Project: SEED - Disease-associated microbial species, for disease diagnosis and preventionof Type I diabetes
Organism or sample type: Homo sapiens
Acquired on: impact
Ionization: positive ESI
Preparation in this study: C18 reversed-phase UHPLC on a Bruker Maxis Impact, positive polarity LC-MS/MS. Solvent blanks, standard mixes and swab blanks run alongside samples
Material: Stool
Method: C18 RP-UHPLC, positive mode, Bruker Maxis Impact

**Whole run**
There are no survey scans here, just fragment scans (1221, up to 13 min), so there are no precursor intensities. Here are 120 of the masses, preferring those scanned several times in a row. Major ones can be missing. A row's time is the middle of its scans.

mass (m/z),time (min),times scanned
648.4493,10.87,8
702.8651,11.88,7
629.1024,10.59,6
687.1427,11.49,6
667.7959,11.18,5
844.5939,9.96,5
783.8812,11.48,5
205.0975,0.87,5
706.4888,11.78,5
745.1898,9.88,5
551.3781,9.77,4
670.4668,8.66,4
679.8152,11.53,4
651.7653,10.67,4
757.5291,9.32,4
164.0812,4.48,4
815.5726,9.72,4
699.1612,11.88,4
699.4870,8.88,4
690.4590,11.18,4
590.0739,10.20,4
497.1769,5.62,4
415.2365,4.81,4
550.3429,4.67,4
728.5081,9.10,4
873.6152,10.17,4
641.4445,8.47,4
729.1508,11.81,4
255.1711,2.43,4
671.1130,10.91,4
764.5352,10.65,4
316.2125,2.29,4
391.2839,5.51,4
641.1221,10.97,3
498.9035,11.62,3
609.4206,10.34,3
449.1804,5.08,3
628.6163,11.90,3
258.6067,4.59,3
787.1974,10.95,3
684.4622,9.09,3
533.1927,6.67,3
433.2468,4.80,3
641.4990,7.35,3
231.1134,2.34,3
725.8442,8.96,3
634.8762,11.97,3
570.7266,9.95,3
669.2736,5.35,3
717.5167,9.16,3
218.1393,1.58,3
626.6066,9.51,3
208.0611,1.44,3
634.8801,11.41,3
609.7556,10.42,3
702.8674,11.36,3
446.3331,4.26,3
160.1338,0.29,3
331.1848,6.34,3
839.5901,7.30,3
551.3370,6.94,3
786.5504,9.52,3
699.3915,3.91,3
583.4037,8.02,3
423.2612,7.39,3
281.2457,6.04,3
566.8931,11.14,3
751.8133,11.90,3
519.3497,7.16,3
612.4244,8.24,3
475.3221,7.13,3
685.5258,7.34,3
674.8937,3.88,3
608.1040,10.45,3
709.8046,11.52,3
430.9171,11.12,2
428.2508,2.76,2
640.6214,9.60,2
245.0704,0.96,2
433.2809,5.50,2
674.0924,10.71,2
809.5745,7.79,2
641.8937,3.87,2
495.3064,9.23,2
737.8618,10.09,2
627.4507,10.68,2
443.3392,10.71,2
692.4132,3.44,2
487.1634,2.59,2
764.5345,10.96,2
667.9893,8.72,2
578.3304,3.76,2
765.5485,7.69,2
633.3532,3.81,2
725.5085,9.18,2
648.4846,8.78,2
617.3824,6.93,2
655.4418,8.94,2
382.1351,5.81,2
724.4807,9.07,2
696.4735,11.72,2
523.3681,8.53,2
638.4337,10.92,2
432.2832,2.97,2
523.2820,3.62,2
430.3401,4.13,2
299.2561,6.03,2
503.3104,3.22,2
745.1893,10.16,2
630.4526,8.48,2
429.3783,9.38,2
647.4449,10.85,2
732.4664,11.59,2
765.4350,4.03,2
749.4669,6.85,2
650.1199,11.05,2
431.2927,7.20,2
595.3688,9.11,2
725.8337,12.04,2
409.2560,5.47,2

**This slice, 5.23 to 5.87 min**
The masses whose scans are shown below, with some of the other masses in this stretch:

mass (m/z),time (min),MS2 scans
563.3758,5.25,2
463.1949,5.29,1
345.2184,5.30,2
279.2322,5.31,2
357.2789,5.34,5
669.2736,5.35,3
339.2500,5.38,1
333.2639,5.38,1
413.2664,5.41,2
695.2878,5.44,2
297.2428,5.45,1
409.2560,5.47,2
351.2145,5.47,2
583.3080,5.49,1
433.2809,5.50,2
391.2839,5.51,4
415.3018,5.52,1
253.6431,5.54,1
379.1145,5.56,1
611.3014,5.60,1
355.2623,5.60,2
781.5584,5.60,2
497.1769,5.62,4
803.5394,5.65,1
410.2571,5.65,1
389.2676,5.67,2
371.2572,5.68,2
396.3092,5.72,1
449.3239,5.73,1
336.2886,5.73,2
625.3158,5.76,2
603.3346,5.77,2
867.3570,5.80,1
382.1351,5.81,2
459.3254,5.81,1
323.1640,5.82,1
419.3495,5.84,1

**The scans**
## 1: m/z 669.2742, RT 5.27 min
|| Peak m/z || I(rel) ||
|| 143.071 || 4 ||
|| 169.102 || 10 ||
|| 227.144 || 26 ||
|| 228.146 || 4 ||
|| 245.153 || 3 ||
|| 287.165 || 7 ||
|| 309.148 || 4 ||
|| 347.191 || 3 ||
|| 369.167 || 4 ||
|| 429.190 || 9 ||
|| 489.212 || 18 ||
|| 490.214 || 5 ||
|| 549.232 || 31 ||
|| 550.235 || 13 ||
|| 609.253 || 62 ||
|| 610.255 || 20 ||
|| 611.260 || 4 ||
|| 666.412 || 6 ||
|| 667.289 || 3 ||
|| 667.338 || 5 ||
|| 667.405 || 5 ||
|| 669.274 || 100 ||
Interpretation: Ion C30H46NaO15+, likely [M+Na]+ of C30H46O15; structure open. A better scan would help confirm this. (p = 0.70).
Fragment ions: m/z 143.071 C7H11O3+ | m/z 169.102 C13H13+ | m/z 369.167 C20H26NaO5+ | m/z 429.190 C22H30NaO7+ | m/z 489.212 C24H34NaO9+ | m/z 609.253 C28H42NaO13+ | m/z 669.274 C30H46NaO15+ precursor

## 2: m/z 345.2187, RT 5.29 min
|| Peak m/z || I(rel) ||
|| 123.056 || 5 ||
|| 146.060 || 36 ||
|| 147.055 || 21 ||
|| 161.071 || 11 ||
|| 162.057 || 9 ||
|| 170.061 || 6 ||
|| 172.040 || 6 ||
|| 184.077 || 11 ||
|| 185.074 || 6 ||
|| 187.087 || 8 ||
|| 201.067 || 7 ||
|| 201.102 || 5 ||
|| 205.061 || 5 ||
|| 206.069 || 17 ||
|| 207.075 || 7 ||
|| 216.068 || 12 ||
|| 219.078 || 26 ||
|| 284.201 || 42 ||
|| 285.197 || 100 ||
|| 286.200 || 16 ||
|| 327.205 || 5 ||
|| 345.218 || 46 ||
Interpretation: Ion C20H29N2O3+, likely [M+H]+ of C20H28N2O3; structure open. (p = 0.85).
Fragment ions: m/z 123.056 C6H7N2O+ | m/z 146.060 C9H8NO+ | m/z 147.055 C8H7N2O+ | m/z 161.071 C9H9N2O+ | m/z 162.057 C9H8NO2+ | m/z 170.061 C11H8NO+ | m/z 172.040 C10H6NO2+ | m/z 184.077 C12H10NO+ | m/z 187.087 C11H11N2O+ | m/z 201.067 C11H9N2O2+ | m/z 201.102 C12H13N2O+ | m/z 205.061 C10H9N2O3+ | m/z 216.068 C12H10NO3+ | m/z 219.078 C11H11N2O3+ | m/z 284.201 C19H26NO+ | m/z 285.197 C18H25N2O+ | m/z 327.205 C20H27N2O2+ | m/z 345.218 C20H29N2O3+ precursor

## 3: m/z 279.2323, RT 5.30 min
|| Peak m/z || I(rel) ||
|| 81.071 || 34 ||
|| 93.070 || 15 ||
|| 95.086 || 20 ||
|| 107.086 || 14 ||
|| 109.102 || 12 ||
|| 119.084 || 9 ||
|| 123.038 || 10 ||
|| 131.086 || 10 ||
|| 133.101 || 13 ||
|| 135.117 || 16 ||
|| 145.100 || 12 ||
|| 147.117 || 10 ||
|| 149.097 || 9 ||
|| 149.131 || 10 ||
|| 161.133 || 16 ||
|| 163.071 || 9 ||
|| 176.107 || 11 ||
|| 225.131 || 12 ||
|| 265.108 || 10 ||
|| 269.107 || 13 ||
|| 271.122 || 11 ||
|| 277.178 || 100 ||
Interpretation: Tentative composition C18H31O2+. (p = 0.80).
Fragment ions: m/z 81.071 C6H9+ | m/z 93.070 C7H9+ | m/z 95.086 C7H11+ | m/z 107.086 C8H11+ | m/z 109.102 C8H13+ | m/z 119.084 C9H11+ | m/z 131.086 C10H11+ | m/z 133.101 C10H13+ | m/z 135.117 C10H15+ | m/z 145.100 C11H13+ | m/z 147.117 C11H15+ | m/z 149.097 C10H13O+ | m/z 149.131 C11H17+ | m/z 161.133 C12H17+

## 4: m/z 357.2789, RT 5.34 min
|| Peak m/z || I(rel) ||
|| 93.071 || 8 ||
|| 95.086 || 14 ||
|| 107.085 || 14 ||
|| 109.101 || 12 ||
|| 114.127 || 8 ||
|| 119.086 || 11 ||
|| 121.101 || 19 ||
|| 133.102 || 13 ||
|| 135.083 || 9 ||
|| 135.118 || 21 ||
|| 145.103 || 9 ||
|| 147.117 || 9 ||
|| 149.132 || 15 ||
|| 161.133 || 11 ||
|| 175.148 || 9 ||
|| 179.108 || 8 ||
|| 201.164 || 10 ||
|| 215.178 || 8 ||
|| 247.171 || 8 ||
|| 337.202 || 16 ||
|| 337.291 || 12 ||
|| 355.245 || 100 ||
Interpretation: Tentative composition C24H37O2+. (p = 0.84).
Fragment ions: m/z 93.071 C7H9+ | m/z 95.086 C7H11+ | m/z 107.085 C8H11+ | m/z 109.101 C8H13+ | m/z 119.086 C9H11+ | m/z 121.101 C9H13+ | m/z 133.102 C10H13+ | m/z 135.118 C10H15+ | m/z 145.103 C11H13+ | m/z 147.117 C11H15+ | m/z 149.132 C11H17+ | m/z 161.133 C12H17+ | m/z 175.148 C13H19+ | m/z 179.108 C11H15O2+ | m/z 201.164 C15H21+ | m/z 215.178 C16H23+ | m/z 247.171 C16H23O2+

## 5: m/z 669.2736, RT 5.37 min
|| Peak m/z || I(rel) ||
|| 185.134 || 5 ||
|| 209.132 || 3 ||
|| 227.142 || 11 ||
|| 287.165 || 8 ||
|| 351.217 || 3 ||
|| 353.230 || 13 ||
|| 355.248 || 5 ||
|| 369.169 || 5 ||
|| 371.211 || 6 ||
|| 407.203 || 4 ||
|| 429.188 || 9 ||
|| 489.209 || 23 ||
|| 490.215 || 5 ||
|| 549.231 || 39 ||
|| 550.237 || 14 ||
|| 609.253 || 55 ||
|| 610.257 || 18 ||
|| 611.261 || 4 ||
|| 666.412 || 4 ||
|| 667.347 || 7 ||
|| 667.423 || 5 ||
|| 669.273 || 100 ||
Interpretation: Ion C30H46NaO15+, likely [M+Na]+ of C30H46O15; structure open. A better scan would help confirm this. (p = 0.71).
Fragment ions: m/z 185.134 C14H17+ | m/z 369.169 C20H26NaO5+ | m/z 371.211 C19H31O7+ | m/z 429.188 C22H30NaO7+ | m/z 489.209 C24H34NaO9+ | m/z 609.253 C28H42NaO13+ | m/z 669.273 C30H46NaO15+ precursor

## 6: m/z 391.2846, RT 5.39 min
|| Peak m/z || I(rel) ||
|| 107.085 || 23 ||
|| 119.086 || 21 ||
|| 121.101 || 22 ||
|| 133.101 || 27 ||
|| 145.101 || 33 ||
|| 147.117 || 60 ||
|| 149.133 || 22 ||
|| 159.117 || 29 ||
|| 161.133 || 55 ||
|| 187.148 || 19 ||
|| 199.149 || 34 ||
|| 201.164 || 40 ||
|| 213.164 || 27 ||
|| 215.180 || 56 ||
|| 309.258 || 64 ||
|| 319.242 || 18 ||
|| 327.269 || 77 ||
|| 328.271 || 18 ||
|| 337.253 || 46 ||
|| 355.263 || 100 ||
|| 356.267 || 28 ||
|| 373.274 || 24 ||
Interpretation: Ion C24H39O4+, likely [M+H]+ of C24H38O4; structure open. (p = 0.84). Class: Steroids and steroid derivatives.
Fragment ions: m/z 107.085 C8H11+ | m/z 119.086 C9H11+ | m/z 121.101 C9H13+ | m/z 133.101 C10H13+ | m/z 145.101 C11H13+ | m/z 147.117 C11H15+ | m/z 149.133 C11H17+ | m/z 159.117 C12H15+ | m/z 161.133 C12H17+ | m/z 187.148 C14H19+ | m/z 199.149 C15H19+ | m/z 201.164 C15H21+ | m/z 213.164 C16H21+ | m/z 215.180 C16H23+ | m/z 309.258 C23H33+ | m/z 319.242 C24H31+ | m/z 327.269 C23H35O+ | m/z 337.253 C24H33O+ | m/z 355.263 C24H35O2+ | m/z 373.274 C24H37O3+

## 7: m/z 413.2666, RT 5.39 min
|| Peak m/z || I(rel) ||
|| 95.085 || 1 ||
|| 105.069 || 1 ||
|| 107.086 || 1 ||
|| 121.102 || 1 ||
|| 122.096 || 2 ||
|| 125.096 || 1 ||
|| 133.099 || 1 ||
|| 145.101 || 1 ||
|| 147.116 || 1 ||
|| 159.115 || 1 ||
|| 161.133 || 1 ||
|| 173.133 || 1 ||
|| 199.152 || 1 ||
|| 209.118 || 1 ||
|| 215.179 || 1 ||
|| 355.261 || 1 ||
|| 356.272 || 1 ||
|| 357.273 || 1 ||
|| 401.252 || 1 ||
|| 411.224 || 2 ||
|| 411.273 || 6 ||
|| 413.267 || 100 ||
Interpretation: Tentative composition C24H38NaO4+. (p = 0.84). Class: Steroids and steroid derivatives.
Fragment ions: m/z 95.085 C7H11+ | m/z 107.086 C8H11+ | m/z 121.102 C9H13+ | m/z 145.101 C11H13+ | m/z 161.133 C12H17+ | m/z 173.133 C13H17+ | m/z 209.118 C12H17O3+ | m/z 357.273 C22H38NaO2+ | m/z 413.267 C24H38NaO4+ precursor
Possible structures for C24H38O4 [M+Na]+ (probability): Apocholic acid, CC(CCC(=O)O)C1CCC2=C3CCC4CC(O)CCC4(C)C3CC(O)C21C: 7% | 3alpha,12beta-Dihydroxy-5beta-chol-6-en-24-oic Acid, CC(CCC(=O)O)C1CCC2C3C=CC4CC(O)CCC4(C)C3CC(O)C12C: 5% | other: 88%

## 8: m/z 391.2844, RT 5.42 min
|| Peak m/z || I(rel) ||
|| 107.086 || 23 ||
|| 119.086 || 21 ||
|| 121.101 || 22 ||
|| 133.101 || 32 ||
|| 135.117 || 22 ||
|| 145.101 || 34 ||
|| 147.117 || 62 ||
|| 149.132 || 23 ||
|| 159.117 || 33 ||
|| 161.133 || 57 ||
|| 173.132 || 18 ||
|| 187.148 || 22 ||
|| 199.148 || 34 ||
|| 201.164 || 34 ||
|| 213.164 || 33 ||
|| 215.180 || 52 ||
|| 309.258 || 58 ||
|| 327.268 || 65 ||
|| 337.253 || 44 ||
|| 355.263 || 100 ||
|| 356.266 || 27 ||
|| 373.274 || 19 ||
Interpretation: Ion C24H39O4+, likely [M+H]+ of C24H38O4; structure open. (p = 0.84). Class: Steroids and steroid derivatives.
Fragment ions: m/z 107.086 C8H11+ | m/z 119.086 C9H11+ | m/z 121.101 C9H13+ | m/z 133.101 C10H13+ | m/z 135.117 C10H15+ | m/z 145.101 C11H13+ | m/z 147.117 C11H15+ | m/z 149.132 C11H17+ | m/z 159.117 C12H15+ | m/z 161.133 C12H17+ | m/z 173.132 C13H17+ | m/z 187.148 C14H19+ | m/z 199.148 C15H19+ | m/z 201.164 C15H21+ | m/z 213.164 C16H21+ | m/z 215.180 C16H23+ | m/z 309.258 C23H33+ | m/z 327.268 C23H35O+ | m/z 337.253 C24H33O+ | m/z 355.263 C24H35O2+ | m/z 373.274 C24H37O3+

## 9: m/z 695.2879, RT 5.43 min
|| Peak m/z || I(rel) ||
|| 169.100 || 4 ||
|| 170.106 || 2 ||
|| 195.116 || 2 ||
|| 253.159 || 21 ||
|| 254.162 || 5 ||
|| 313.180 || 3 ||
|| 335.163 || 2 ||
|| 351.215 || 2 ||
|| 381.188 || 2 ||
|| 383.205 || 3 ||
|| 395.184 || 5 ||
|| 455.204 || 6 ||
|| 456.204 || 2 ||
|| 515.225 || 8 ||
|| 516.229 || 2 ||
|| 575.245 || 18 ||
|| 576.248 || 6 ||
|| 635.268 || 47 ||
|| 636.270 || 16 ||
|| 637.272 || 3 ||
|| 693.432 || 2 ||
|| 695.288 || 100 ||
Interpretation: Tentative composition C32H48NaO15+. (p = 0.58).
Fragment ions: m/z 395.184 C22H28NaO5+ | m/z 455.204 C24H32NaO7+ | m/z 515.225 C26H36NaO9+ | m/z 635.268 C30H44NaO13+ | m/z 695.288 C32H48NaO15+ precursor

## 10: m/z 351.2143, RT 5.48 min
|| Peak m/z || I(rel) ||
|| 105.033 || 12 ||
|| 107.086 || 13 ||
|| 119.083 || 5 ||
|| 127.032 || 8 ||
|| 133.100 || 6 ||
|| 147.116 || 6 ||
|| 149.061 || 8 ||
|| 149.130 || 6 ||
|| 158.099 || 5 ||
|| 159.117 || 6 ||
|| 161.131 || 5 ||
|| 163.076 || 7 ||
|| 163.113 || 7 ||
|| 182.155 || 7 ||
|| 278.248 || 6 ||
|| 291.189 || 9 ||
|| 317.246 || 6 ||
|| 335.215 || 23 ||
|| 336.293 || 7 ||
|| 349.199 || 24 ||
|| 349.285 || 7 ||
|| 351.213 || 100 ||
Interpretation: Tentative composition C20H31O5+. A better scan would help confirm this.

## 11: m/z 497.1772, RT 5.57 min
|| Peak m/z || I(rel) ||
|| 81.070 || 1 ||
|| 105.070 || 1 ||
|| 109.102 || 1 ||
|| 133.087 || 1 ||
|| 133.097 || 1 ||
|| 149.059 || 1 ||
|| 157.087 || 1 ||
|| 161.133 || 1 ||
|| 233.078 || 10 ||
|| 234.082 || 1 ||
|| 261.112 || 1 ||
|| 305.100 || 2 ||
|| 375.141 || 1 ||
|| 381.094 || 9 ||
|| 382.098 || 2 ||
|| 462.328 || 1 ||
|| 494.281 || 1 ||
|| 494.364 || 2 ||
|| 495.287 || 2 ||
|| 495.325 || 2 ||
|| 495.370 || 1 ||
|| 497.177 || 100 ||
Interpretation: Ion C25H30NaO9+, likely [M+Na]+ of C25H30O9; structure open. (p = 0.86). Class: Benzene and substituted derivatives. A better scan would help confirm this.
Fragment ions: m/z 81.070 C6H9+ | m/z 105.070 C8H9+ | m/z 109.102 C8H13+ | m/z 133.087 C6H13O3+ | m/z 157.087 C8H13O3+ | m/z 161.133 C12H17+ | m/z 233.078 C11H14NaO4+ | m/z 381.094 C19H18NaO7+ | m/z 497.177 C25H30NaO9+ precursor

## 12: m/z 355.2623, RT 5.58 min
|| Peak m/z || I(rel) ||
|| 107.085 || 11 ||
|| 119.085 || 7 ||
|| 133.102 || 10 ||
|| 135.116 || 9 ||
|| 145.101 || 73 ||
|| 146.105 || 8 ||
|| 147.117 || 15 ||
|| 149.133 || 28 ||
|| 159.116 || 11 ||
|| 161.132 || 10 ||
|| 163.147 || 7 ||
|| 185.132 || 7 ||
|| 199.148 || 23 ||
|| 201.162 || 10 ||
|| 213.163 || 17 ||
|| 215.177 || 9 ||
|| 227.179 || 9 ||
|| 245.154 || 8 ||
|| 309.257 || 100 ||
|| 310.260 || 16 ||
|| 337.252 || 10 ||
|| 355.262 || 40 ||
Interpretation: [M+H-2H2O]+ of C24H38O4, probably 12-Ketolithocholic acid, CC(CCC(=O)O)C1CCC2C3CCC4CC(O)CCC4(C)C3CC(=O)C12C. (p = 0.71). Class: Steroids and steroid derivatives.
Fragment ions: m/z 107.085 C8H11+ | m/z 119.085 C9H11+ | m/z 133.102 C10H13+ | m/z 135.116 C10H15+ | m/z 145.101 C11H13+ | m/z 147.117 C11H15+ | m/z 149.133 C11H17+ | m/z 159.116 C12H15+ | m/z 161.132 C12H17+ | m/z 163.147 C12H19+ | m/z 185.132 C14H17+ | m/z 199.148 C15H19+ | m/z 201.162 C15H21+ | m/z 213.163 C16H21+ | m/z 215.177 C16H23+ | m/z 227.179 C17H23+ | m/z 245.154 C16H21O2+ | m/z 309.257 C23H33+ | m/z 337.252 C24H33O+ | m/z 355.262 C24H35O2+ precursor
Possible structures for C24H38O4 [M+H-2H2O]+ (probability): 12-Ketolithocholic acid, CC(CCC(=O)O)C1CCC2C3CCC4CC(O)CCC4(C)C3CC(=O)C12C: 71% | other: 29%

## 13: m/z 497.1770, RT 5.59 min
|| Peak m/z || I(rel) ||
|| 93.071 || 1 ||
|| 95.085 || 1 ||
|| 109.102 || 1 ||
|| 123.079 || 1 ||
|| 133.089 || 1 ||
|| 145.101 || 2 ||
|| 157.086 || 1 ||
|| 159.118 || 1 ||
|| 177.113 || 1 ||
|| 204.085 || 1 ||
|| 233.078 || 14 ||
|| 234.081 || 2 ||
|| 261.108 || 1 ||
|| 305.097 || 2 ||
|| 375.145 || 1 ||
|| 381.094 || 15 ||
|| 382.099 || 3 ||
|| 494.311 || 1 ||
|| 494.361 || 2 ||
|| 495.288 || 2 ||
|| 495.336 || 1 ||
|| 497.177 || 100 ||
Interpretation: Ion C25H30NaO9+, likely [M+Na]+ of C25H30O9; structure open. (p = 0.87). Class: Benzene and substituted derivatives.
Fragment ions: m/z 93.071 C7H9+ | m/z 109.102 C8H13+ | m/z 123.079 C6H12NaO+ | m/z 145.101 C11H13+ | m/z 157.086 C8H13O3+ | m/z 159.118 C12H15+ | m/z 177.113 C8H17O4+ | m/z 233.078 C11H14NaO4+ | m/z 261.108 C13H18NaO4+ | m/z 305.097 C14H18NaO6+ | m/z 381.094 C19H18NaO7+ | m/z 497.177 C25H30NaO9+ precursor

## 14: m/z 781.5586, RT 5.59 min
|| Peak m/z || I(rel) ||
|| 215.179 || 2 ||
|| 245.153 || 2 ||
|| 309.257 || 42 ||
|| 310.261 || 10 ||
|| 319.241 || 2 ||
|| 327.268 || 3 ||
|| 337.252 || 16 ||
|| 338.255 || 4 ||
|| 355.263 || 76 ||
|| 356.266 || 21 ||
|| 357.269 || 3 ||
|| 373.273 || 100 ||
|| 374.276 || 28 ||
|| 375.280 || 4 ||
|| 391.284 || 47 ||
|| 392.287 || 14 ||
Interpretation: Elutes with scan 12, and the two masses fit one molecule, C24H38O4, as [M+H-2H2O]+ there and [2M+H]+ here. The ion is then C48H77O8+.
Fragment ions: m/z 309.257 C23H33+ | m/z 337.252 C24H33O+ | m/z 355.263 C24H35O2+ | m/z 373.273 C24H37O3+ | m/z 391.284 C24H39O4+

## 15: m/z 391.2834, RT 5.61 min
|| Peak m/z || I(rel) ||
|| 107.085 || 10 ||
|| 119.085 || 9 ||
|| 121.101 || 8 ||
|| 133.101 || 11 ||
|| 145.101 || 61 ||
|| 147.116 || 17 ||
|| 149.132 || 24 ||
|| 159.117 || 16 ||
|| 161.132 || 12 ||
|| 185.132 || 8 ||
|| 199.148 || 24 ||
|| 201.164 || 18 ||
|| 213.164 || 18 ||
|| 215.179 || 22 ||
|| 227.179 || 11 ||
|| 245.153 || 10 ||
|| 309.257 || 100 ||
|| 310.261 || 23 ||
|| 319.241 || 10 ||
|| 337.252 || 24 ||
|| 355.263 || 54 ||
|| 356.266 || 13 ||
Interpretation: Ion C24H39O4+, likely [M+H]+ of C24H38O4; structure open. (p = 0.86). Class: Steroids and steroid derivatives. A better scan would help confirm this.
Fragment ions: m/z 107.085 C8H11+ | m/z 119.085 C9H11+ | m/z 121.101 C9H13+ | m/z 133.101 C10H13+ | m/z 145.101 C11H13+ | m/z 147.116 C11H15+ | m/z 149.132 C11H17+ | m/z 159.117 C12H15+ | m/z 161.132 C12H17+ | m/z 185.132 C14H17+ | m/z 199.148 C15H19+ | m/z 201.164 C15H21+ | m/z 213.164 C16H21+ | m/z 215.179 C16H23+ | m/z 227.179 C17H23+ | m/z 245.153 C16H21O2+ | m/z 309.257 C23H33+ | m/z 319.241 C24H31+ | m/z 337.252 C24H33O+ | m/z 355.263 C24H35O2+

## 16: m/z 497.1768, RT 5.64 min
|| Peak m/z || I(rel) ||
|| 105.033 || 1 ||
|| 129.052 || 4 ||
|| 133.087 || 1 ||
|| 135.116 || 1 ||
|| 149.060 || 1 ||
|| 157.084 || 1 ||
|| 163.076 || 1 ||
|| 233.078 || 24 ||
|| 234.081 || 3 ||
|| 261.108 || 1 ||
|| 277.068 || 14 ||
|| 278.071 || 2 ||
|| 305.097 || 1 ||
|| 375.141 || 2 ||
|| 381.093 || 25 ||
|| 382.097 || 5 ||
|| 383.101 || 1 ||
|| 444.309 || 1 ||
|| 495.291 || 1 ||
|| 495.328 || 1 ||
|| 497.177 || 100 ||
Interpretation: Ion C25H30NaO9+, likely [M+Na]+ of C25H30O9; structure open. (p = 0.90). Class: Benzene and substituted derivatives.
Fragment ions: m/z 129.052 C4H10NaO3+ | m/z 233.078 C11H14NaO4+ | m/z 261.108 C13H18NaO4+ | m/z 381.093 C19H18NaO7+ | m/z 497.177 C25H30NaO9+ precursor

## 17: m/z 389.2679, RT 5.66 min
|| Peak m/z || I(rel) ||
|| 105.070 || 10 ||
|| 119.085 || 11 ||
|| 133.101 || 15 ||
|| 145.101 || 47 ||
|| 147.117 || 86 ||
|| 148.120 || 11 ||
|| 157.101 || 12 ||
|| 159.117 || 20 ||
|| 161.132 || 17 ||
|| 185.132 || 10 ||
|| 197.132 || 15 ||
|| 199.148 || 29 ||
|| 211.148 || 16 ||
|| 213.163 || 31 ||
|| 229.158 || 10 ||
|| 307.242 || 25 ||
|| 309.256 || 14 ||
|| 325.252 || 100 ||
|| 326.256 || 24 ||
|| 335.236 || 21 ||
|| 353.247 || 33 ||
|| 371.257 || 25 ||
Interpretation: Tentatively 3,12-Diketocholanic acid, CC(CCC(=O)O)C1CCC2C3CCC4CC(=O)CCC4(C)C3CC(=O)C12C (C24H36O4, [M+H]+). (p = 0.61). Class: Steroids and steroid derivatives. A better scan would help confirm this.
Fragment ions: m/z 105.070 C8H9+ | m/z 119.085 C9H11+ | m/z 133.101 C10H13+ | m/z 145.101 C11H13+ | m/z 147.117 C11H15+ | m/z 157.101 C12H13+ | m/z 159.117 C12H15+ | m/z 161.132 C12H17+ | m/z 185.132 C14H17+ | m/z 197.132 C15H17+ | m/z 199.148 C15H19+ | m/z 211.148 C16H19+ | m/z 213.163 C16H21+ | m/z 229.158 C16H21O+ | m/z 307.242 C23H31+ | m/z 309.256 C23H33+ | m/z 325.252 C23H33O+ | m/z 335.236 C24H31O+ | m/z 353.247 C24H33O2+ | m/z 371.257 C24H35O3+
Possible structures for C24H36O4 [M+H]+ (probability): 3,12-Diketocholanic acid, CC(CCC(=O)O)C1CCC2C3CCC4CC(=O)CCC4(C)C3CC(=O)C12C: 61% | 7,12-Dioxo-5beta-cholan-24-oic acid, CC(CCC(=O)O)C1CCC2C3C(=O)CC4CCCCC4(C)C3CC(=O)C12C: 3% | other: 36%

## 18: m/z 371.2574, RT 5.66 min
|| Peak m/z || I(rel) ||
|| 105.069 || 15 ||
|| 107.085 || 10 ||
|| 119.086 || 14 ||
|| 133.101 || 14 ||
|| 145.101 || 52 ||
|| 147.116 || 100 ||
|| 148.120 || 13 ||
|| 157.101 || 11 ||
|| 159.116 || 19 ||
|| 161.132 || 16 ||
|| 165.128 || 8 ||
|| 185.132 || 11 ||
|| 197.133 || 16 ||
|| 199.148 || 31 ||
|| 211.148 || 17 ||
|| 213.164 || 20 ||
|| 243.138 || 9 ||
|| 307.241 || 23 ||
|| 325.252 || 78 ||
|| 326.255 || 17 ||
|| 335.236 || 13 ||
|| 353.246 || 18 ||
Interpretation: Comes out with scan 17, and together they fit one molecule, C24H36O4, as [M+H]+ there and [M+H-H2O]+ here. The ion is then C24H35O3+.
Fragment ions: m/z 105.069 C8H9+ | m/z 107.085 C8H11+ | m/z 119.086 C9H11+ | m/z 133.101 C10H13+ | m/z 145.101 C11H13+ | m/z 147.116 C11H15+ | m/z 157.101 C12H13+ | m/z 159.116 C12H15+ | m/z 161.132 C12H17+ | m/z 165.128 C11H17O+ | m/z 185.132 C14H17+ | m/z 197.133 C15H17+ | m/z 199.148 C15H19+ | m/z 211.148 C16H19+ | m/z 213.164 C16H21+ | m/z 243.138 C16H19O2+ | m/z 307.241 C23H31+ | m/z 325.252 C23H33O+ | m/z 335.236 C24H31O+ | m/z 353.246 C24H33O2+
Possible structures for C24H34O3 [M+H]+ (probability): CC(CCC(=O)O)C1CCC2C3C=CC4C=CCCC4(C)C3CC(=O)C12C (in silico): 10% | 3-Oxo-5beta-chola-8(14),11-dien-24-oic Acid, CC(CCC(=O)O)C1CCC2=C3CCC4CC(=O)CCC4(C)C3C=CC21C: 4% | other: 86%

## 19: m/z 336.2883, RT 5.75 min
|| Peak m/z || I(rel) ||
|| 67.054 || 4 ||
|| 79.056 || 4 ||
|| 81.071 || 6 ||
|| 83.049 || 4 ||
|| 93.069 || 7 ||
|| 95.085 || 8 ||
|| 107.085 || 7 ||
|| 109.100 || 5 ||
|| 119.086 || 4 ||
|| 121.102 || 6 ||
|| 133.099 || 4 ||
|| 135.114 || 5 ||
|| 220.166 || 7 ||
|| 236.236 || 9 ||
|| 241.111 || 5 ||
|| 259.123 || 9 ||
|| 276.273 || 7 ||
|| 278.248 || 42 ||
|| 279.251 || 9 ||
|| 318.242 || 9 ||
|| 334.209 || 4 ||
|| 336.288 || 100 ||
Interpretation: Tentative composition C21H38NO2+. (p = 0.84).
Fragment ions: m/z 67.054 C5H7+ | m/z 79.056 C6H7+ | m/z 81.071 C6H9+ | m/z 83.049 C5H7O+ | m/z 93.069 C7H9+ | m/z 95.085 C7H11+ | m/z 107.085 C8H11+ | m/z 109.100 C8H13+ | m/z 119.086 C9H11+ | m/z 121.102 C9H13+ | m/z 236.236 C16H30N+ | m/z 278.248 C18H32NO+ | m/z 336.288 C21H38NO2+ precursor
Possible structures for C21H34O2 [M+NH4]+ (probability): 3alpha-hydroxy-5alpha-pregnan-20-one, CC(=O)C1CCC2C3CCC4CC(O)CCC4(C)C3CCC12C: 7% | Methasterone, CC1CC2(C)C(CCC3C2CCC2(C)C3CCC2(C)O)CC1=O: 5% | other: 88%

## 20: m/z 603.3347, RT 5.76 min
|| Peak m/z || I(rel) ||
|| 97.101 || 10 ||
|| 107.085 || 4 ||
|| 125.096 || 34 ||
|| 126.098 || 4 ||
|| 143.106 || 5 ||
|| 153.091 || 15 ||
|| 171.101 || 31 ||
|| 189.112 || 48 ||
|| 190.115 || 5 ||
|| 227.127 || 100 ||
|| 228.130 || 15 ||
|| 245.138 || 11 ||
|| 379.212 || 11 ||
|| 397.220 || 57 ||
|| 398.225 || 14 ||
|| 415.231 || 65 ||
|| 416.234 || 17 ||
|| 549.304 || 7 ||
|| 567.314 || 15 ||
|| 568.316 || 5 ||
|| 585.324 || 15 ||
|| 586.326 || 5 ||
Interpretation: Tentative composition C30H51O12+.
Fragment ions: m/z 97.101 C7H13+ | m/z 107.085 C8H11+ | m/z 125.096 C8H13O+ | m/z 143.106 C8H15O2+ | m/z 153.091 C9H13O2+ | m/z 171.101 C9H15O3+ | m/z 189.112 C9H17O4+ | m/z 227.127 C12H19O4+ | m/z 245.138 C12H21O5+ | m/z 379.212 C21H31O6+ | m/z 397.220 C21H33O7+ | m/z 415.231 C21H35O8+ | m/z 549.304 C30H45O9+ | m/z 567.314 C30H47O10+ | m/z 585.324 C30H49O11+

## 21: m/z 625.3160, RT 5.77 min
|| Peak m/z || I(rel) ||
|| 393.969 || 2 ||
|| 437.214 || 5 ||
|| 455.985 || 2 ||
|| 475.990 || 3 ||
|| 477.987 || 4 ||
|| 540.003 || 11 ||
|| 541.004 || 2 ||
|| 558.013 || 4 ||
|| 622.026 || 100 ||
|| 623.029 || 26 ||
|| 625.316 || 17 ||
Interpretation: Tentative composition C30H50NaO12+. A better scan would help confirm this. Much of the strong signal is not assigned to this ion.

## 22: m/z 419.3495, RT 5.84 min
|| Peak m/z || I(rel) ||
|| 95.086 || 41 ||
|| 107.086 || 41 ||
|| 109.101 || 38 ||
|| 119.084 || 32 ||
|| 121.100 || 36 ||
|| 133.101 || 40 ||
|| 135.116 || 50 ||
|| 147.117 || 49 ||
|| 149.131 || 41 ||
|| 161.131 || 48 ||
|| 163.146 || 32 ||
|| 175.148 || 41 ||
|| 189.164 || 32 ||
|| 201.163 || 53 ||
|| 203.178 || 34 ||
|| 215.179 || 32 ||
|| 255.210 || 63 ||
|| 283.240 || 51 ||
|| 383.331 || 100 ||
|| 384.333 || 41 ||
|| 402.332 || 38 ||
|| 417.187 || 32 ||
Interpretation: Composition C27H47O3+; not identified further. (p = 0.99). Class: Steroids and steroid derivatives.
Fragment ions: m/z 95.086 C7H11+ | m/z 107.086 C8H11+ | m/z 109.101 C8H13+ | m/z 119.084 C9H11+ | m/z 121.100 C9H13+ | m/z 133.101 C10H13+ | m/z 135.116 C10H15+ | m/z 147.117 C11H15+ | m/z 149.131 C11H17+ | m/z 161.131 C12H17+ | m/z 175.148 C13H19+ | m/z 189.164 C14H21+ | m/z 201.163 C15H21+ | m/z 203.178 C15H23+ | m/z 215.179 C16H23+ | m/z 383.331 C27H43O+

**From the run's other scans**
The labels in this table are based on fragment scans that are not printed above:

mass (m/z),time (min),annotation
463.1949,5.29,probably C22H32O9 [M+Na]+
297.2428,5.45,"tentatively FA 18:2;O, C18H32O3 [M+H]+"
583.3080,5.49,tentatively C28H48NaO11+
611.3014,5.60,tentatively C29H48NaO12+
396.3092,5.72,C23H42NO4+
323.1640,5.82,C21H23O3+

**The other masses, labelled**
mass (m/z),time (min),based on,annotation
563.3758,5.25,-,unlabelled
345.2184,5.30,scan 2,probably C20H28N2O3 [M+H]+
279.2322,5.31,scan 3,tentatively C18H31O2+
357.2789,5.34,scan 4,tentatively C24H37O2+
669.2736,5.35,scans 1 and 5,probably C30H46O15 [M+Na]+
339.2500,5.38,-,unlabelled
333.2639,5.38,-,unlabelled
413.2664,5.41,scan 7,tentatively C24H38NaO4+
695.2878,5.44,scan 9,tentatively C32H48NaO15+
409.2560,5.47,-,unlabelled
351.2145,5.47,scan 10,tentatively C20H31O5+
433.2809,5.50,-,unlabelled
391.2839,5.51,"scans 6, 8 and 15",probably C24H38O4 [M+H]+
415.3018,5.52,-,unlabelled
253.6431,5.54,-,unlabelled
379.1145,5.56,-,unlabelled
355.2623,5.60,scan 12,"likely 12-Ketolithocholic acid, C24H38O4 [M+H-2H2O]+"
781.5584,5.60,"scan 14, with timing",probably [2M+H]+ of the molecule that gives 355.2623 (likely 12-Ketolithocholic acid)
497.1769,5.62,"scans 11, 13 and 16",probably C25H30O9 [M+Na]+
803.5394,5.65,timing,probably [2M+Na]+ of the molecule that gives 355.2623 (likely 12-Ketolithocholic acid)
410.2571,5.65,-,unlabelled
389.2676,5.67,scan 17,"tentatively 3,12-Diketocholanic acid, C24H36O4 [M+H]+"
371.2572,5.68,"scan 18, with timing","probably [M+H-H2O]+ of the molecule that gives 389.2676 (tentatively 3,12-Diketocholanic acid)"
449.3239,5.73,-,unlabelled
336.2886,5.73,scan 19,tentatively C21H38NO2+
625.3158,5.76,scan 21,tentatively C30H50NaO12+ (the spectrum may be mixed)
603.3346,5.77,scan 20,tentatively C30H51O12+
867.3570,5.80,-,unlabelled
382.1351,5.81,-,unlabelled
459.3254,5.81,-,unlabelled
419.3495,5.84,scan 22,C27H47O3+

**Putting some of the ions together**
- At 5.60 min, 3 masses probably come from one molecule, likely 12-Ketolithocholic acid (C24H38O4): 355.2623 [M+H-2H2O]+, 781.5584 [2M+H]+ and 803.5394 [2M+Na]+.
- At 5.67 min, 2 masses probably come from one molecule, tentatively 3,12-Diketocholanic acid (C24H36O4): 389.2676 [M+H]+ and 371.2572 [M+H-H2O]+.